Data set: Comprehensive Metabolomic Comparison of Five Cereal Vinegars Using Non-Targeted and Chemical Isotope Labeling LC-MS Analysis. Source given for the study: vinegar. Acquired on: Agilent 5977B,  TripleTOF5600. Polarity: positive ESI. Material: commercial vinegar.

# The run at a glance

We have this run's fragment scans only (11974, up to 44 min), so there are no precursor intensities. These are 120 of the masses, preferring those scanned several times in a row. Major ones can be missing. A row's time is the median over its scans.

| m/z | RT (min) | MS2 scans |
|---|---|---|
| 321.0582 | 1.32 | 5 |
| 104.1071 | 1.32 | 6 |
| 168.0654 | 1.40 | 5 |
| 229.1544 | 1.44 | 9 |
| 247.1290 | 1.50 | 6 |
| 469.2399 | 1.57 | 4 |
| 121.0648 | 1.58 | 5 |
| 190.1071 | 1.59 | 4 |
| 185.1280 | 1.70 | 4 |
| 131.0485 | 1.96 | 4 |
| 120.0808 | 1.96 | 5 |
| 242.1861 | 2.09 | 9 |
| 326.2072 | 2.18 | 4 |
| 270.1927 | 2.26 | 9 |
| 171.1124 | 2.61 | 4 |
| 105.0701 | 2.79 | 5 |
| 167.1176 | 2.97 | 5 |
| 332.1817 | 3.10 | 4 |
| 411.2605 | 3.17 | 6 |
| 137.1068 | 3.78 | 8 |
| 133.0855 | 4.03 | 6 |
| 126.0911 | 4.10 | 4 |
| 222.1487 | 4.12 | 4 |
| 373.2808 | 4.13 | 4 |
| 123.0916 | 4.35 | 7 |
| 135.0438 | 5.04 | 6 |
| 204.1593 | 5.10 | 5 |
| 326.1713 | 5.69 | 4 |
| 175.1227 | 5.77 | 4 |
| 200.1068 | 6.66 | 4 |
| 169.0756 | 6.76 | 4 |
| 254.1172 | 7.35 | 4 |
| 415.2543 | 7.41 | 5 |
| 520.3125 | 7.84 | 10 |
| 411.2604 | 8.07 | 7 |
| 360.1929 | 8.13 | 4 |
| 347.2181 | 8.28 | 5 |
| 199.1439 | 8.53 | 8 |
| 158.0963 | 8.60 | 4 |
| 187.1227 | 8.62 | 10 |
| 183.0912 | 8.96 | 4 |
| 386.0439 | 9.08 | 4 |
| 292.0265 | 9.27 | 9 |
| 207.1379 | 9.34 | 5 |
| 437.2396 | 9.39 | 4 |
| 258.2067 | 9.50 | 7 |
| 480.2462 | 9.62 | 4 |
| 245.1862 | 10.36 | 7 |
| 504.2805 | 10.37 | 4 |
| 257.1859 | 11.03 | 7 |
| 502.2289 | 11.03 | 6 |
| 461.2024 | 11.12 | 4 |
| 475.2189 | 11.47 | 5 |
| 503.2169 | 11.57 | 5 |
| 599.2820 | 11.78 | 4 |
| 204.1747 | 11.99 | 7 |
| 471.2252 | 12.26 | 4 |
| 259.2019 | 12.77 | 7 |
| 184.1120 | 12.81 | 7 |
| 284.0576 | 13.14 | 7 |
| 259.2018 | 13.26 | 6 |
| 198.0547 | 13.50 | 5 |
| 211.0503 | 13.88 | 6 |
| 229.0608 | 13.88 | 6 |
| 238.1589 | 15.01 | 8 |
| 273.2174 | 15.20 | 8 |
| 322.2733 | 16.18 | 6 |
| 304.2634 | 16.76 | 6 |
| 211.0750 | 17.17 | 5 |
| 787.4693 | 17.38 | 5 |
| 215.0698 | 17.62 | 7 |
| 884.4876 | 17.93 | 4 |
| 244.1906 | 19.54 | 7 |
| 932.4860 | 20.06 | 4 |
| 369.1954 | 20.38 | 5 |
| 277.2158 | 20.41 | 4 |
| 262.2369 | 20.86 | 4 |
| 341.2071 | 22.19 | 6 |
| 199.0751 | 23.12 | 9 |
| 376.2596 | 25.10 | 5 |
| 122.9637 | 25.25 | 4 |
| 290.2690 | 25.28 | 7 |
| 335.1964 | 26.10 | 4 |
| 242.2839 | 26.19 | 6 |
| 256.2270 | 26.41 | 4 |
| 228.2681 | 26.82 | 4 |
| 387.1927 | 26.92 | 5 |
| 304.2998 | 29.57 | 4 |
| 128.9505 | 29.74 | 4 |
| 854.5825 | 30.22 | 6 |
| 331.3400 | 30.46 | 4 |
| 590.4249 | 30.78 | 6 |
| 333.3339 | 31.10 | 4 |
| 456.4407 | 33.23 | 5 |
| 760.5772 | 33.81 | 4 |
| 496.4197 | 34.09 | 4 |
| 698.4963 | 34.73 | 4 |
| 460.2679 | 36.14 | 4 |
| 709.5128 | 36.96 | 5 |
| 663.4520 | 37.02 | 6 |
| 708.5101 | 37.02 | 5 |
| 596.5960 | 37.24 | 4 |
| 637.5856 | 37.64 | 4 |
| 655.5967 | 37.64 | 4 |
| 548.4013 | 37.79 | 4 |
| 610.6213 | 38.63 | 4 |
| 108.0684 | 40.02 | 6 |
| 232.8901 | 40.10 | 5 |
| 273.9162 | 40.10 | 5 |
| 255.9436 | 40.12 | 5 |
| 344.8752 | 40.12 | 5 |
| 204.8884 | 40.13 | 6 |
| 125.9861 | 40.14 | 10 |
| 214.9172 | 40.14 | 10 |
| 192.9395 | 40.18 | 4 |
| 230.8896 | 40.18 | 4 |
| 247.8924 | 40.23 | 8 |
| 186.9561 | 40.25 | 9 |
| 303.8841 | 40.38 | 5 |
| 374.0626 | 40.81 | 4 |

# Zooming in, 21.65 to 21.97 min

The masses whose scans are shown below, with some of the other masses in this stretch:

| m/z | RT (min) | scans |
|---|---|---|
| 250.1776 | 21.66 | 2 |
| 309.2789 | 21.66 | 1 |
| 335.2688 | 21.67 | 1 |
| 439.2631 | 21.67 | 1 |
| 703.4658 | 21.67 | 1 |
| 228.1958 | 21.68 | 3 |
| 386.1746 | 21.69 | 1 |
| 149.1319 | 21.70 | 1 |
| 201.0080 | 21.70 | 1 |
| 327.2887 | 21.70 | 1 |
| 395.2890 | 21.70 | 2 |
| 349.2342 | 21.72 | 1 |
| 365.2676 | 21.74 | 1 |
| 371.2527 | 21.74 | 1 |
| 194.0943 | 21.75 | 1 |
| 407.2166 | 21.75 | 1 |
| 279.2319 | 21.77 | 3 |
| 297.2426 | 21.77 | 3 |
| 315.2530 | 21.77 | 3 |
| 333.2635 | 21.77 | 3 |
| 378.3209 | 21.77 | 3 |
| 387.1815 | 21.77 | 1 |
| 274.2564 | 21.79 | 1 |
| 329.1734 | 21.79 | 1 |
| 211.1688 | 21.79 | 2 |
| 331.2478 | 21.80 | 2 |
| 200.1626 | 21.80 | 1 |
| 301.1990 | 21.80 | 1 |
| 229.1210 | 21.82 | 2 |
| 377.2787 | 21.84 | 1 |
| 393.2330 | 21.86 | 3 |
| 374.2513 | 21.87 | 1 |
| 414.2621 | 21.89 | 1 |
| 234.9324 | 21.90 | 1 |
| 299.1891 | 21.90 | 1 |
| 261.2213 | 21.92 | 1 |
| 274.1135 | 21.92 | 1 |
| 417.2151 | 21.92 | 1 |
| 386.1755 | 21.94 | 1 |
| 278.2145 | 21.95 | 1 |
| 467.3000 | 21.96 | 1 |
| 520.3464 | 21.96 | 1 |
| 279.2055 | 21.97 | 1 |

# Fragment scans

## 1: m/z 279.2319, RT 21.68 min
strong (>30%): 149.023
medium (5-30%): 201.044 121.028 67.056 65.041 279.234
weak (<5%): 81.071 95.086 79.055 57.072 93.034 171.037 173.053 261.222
Best ion formula, uncertain: C18H31O2+. This ion alone may not settle the call. Much of the strong signal is not assigned to this ion.

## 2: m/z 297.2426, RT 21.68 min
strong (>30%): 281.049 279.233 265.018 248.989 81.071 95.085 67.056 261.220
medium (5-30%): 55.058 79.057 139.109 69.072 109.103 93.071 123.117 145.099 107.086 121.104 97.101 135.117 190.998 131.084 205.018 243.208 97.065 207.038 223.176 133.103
Best ion formula, uncertain: C18H33O3+. Much of the strong signal is not assigned to this ion.

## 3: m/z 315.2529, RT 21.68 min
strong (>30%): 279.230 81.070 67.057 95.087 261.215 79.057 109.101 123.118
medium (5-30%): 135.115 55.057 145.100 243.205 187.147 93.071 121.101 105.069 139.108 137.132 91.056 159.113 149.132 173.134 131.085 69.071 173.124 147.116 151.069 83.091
The ion is C18H35O4+. A better scan would help confirm this.

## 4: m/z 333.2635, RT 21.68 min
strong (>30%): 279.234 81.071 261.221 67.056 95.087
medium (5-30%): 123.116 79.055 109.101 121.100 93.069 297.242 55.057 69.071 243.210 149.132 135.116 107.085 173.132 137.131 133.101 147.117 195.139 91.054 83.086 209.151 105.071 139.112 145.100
Ion C18H37O5+, likely [M+H]+ of C18H36O5; structure open. Class: Fatty Acyls.
Fragment ions: 297.242 C18H33O3+; 279.234 C18H31O2+; 261.221 C18H29O+; 243.210 C18H27+; 173.132 C13H17+; 149.132 C11H17+; 147.117 C11H15+; 139.112 C9H15O+; 133.101 C10H13+; 123.116 C9H15+; 121.100 C9H13+; 109.101 C8H13+; 107.085 C8H11+; 105.071 C8H9+; 95.087 C7H11+; 93.069 C7H9+; 91.054 C7H7+; 83.086 C6H11+; 79.055 C6H7+
Chance of each structure for C18H36O5 [M+H]+: CCCCCC(O)C(O)CC(O)CCCCCCCCC(=O)O (in silico), p=0.05; 9,10,13-trihydroxystearic acid, CCCCCC(O)CCC(O)C(O)CCCCCCCC(=O)O, p=0.04; 9,12,13-trihydroxyoctadecanoic acid, CCCCCC(O)C(O)CCC(O)CCCCCCCC(=O)O (in silico), p=0.03; none of these, p=0.88

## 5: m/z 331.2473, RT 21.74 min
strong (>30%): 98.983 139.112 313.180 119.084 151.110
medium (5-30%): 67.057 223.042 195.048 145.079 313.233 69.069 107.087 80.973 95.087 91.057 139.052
Best ion formula, uncertain: C18H35O5+. A better scan would help confirm this.

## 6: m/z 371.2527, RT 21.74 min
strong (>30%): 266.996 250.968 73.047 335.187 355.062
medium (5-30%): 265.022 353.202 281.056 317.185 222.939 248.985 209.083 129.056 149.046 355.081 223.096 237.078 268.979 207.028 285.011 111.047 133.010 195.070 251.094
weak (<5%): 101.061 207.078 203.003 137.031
Likely siloxane background ion.

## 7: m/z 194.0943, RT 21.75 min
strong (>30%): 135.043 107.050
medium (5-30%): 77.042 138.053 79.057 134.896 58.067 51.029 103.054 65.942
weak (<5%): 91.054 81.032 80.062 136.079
Low-mass fragments fit 107.050 C7H7O+, 103.054 C8H7+.

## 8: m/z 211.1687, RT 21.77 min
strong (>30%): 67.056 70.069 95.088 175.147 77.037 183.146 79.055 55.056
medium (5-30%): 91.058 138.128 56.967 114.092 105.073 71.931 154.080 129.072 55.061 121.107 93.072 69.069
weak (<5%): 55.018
Best ion formula, uncertain: C13H23O2+. A better scan would help confirm this. Much of the strong signal is not assigned to this ion.

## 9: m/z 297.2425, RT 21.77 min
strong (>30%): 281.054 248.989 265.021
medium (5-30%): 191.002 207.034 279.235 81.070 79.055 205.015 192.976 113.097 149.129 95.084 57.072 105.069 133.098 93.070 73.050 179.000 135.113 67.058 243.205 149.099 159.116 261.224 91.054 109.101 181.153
The ion is C18H33O3+. This ion alone may not settle the call. Much of the strong signal is not assigned to this ion.

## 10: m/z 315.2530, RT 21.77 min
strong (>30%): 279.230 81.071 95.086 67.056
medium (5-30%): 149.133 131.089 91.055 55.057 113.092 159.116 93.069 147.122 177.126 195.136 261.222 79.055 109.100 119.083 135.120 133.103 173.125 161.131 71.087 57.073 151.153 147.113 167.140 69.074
Ion C18H35O4+, likely [M+H]+ of C18H34O4; structure open. Class: Fatty Acyls.
Fragment ions: 279.230 C18H31O2+; 261.222 C18H29O+; 149.133 C11H17+; 109.100 C8H13+; 95.086 C7H11+; 93.069 C7H9+; 91.055 C7H7+; 81.071 C6H9+; 79.055 C6H7+

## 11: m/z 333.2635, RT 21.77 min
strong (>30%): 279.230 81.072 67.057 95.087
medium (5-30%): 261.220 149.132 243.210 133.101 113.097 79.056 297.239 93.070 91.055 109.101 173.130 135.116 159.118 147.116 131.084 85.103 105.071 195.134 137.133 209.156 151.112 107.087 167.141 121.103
Best ion formula, uncertain: C18H37O5+. This ion alone may not settle the call.

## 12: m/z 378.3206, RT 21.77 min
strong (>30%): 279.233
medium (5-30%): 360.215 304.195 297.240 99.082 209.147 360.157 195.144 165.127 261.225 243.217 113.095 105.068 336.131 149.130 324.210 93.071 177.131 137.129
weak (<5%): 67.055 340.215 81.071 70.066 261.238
Low-mass fragments fit 93.071 C7H9+. Ranked ion formulas (unconfirmed): C20H44NO5+ 0.10.

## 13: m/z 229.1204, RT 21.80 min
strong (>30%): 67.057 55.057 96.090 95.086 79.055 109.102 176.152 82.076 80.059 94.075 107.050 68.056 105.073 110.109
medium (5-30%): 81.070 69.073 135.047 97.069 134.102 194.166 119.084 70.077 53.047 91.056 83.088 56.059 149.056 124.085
Best ion formula, uncertain: C15H17O2+. A better scan would help confirm this. Much of the strong signal is not assigned to this ion.

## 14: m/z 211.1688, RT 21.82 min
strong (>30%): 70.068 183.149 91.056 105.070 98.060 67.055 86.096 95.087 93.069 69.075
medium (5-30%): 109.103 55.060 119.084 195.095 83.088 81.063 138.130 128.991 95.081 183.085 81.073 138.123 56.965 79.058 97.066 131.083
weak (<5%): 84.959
Low-mass fragments fit 67.055 C5H7+.

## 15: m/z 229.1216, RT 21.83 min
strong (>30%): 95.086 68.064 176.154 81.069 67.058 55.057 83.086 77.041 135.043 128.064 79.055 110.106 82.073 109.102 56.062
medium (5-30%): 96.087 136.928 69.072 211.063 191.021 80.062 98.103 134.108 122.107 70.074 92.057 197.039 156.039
Best ion formula, uncertain: C15H17O2+. Much of the strong signal is not assigned to this ion.

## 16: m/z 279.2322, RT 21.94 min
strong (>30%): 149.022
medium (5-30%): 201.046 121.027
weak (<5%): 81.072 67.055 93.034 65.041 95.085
Best ion formula, uncertain: C18H31O2+. This ion alone may not settle the call. Much of the strong signal is not assigned to this ion.

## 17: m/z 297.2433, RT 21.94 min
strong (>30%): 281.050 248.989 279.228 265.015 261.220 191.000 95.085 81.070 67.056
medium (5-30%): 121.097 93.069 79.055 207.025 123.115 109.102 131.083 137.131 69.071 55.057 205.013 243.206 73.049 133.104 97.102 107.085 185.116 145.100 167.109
Best ion formula, uncertain: C18H33O3+. Much of the strong signal is not assigned to this ion.

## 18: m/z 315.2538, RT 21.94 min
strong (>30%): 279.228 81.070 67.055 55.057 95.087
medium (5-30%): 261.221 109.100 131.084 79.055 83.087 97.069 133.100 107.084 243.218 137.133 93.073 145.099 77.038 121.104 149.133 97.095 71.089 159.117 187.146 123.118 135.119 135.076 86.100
The ion is C18H35O4+. Class: Fatty Acyls.
Fragment ions: 261.221 C18H29O+; 159.117 C12H15+; 149.133 C11H17+; 137.133 C10H17+; 133.100 C10H13+; 123.118 C9H15+; 109.100 C8H13+; 95.087 C7H11+; 83.087 C6H11+; 81.070 C6H9+; 79.055 C6H7+; 77.038 C6H5+; 67.055 C5H7+

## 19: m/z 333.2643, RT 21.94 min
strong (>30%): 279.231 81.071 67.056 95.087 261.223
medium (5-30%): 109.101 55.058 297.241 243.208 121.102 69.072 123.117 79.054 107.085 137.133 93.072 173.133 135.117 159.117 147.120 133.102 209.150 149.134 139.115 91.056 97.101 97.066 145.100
Low-mass fragments fit 133.102 C10H13+, 123.117 C9H15+, 121.102 C9H13+, 109.101 C8H13+, 107.085 C8H11+, 97.101 C7H13+, 97.066 C6H9O+, 95.087 C7H11+, 81.071 C6H9+, 79.054 C6H7+.

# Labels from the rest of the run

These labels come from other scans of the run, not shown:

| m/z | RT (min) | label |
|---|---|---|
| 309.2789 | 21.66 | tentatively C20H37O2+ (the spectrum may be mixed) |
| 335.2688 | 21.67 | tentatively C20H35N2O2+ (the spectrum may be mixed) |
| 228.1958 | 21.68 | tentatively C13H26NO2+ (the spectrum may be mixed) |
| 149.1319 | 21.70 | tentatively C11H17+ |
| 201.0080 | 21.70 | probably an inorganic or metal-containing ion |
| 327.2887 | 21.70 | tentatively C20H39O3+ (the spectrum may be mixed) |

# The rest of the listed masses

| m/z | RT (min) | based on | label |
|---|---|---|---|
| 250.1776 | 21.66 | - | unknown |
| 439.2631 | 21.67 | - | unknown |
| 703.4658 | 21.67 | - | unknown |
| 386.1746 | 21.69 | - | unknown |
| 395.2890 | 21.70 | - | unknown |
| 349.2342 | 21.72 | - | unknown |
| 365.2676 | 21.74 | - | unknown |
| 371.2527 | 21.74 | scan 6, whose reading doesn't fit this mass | unknown |
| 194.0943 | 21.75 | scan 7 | unknown |
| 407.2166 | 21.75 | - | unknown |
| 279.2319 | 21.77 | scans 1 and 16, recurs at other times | tentatively C18H31O2+ (the spectrum may be mixed) (perhaps background, or a peak's tail) |
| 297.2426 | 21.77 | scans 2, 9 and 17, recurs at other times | tentatively C18H33O3+ (the spectrum may be mixed) (perhaps background, or a peak's tail) |
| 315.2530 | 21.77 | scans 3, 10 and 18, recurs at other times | probably C18H34O4 [M+H]+ (perhaps background, or a peak's tail) |
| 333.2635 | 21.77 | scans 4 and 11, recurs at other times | probably C18H36O5 [M+H]+ (perhaps background, or a peak's tail) |
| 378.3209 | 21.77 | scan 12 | unknown |
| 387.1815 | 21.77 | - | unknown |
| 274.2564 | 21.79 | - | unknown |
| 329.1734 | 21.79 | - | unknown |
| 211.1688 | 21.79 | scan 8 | tentatively C13H23O2+ (the spectrum may be mixed) |
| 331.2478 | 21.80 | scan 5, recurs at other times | tentatively C18H35O5+ (perhaps background, or a peak's tail) |
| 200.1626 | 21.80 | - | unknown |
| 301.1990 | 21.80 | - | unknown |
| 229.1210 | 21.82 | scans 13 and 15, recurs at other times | tentatively C15H17O2+ (the spectrum may be mixed) (perhaps background, or a peak's tail) |
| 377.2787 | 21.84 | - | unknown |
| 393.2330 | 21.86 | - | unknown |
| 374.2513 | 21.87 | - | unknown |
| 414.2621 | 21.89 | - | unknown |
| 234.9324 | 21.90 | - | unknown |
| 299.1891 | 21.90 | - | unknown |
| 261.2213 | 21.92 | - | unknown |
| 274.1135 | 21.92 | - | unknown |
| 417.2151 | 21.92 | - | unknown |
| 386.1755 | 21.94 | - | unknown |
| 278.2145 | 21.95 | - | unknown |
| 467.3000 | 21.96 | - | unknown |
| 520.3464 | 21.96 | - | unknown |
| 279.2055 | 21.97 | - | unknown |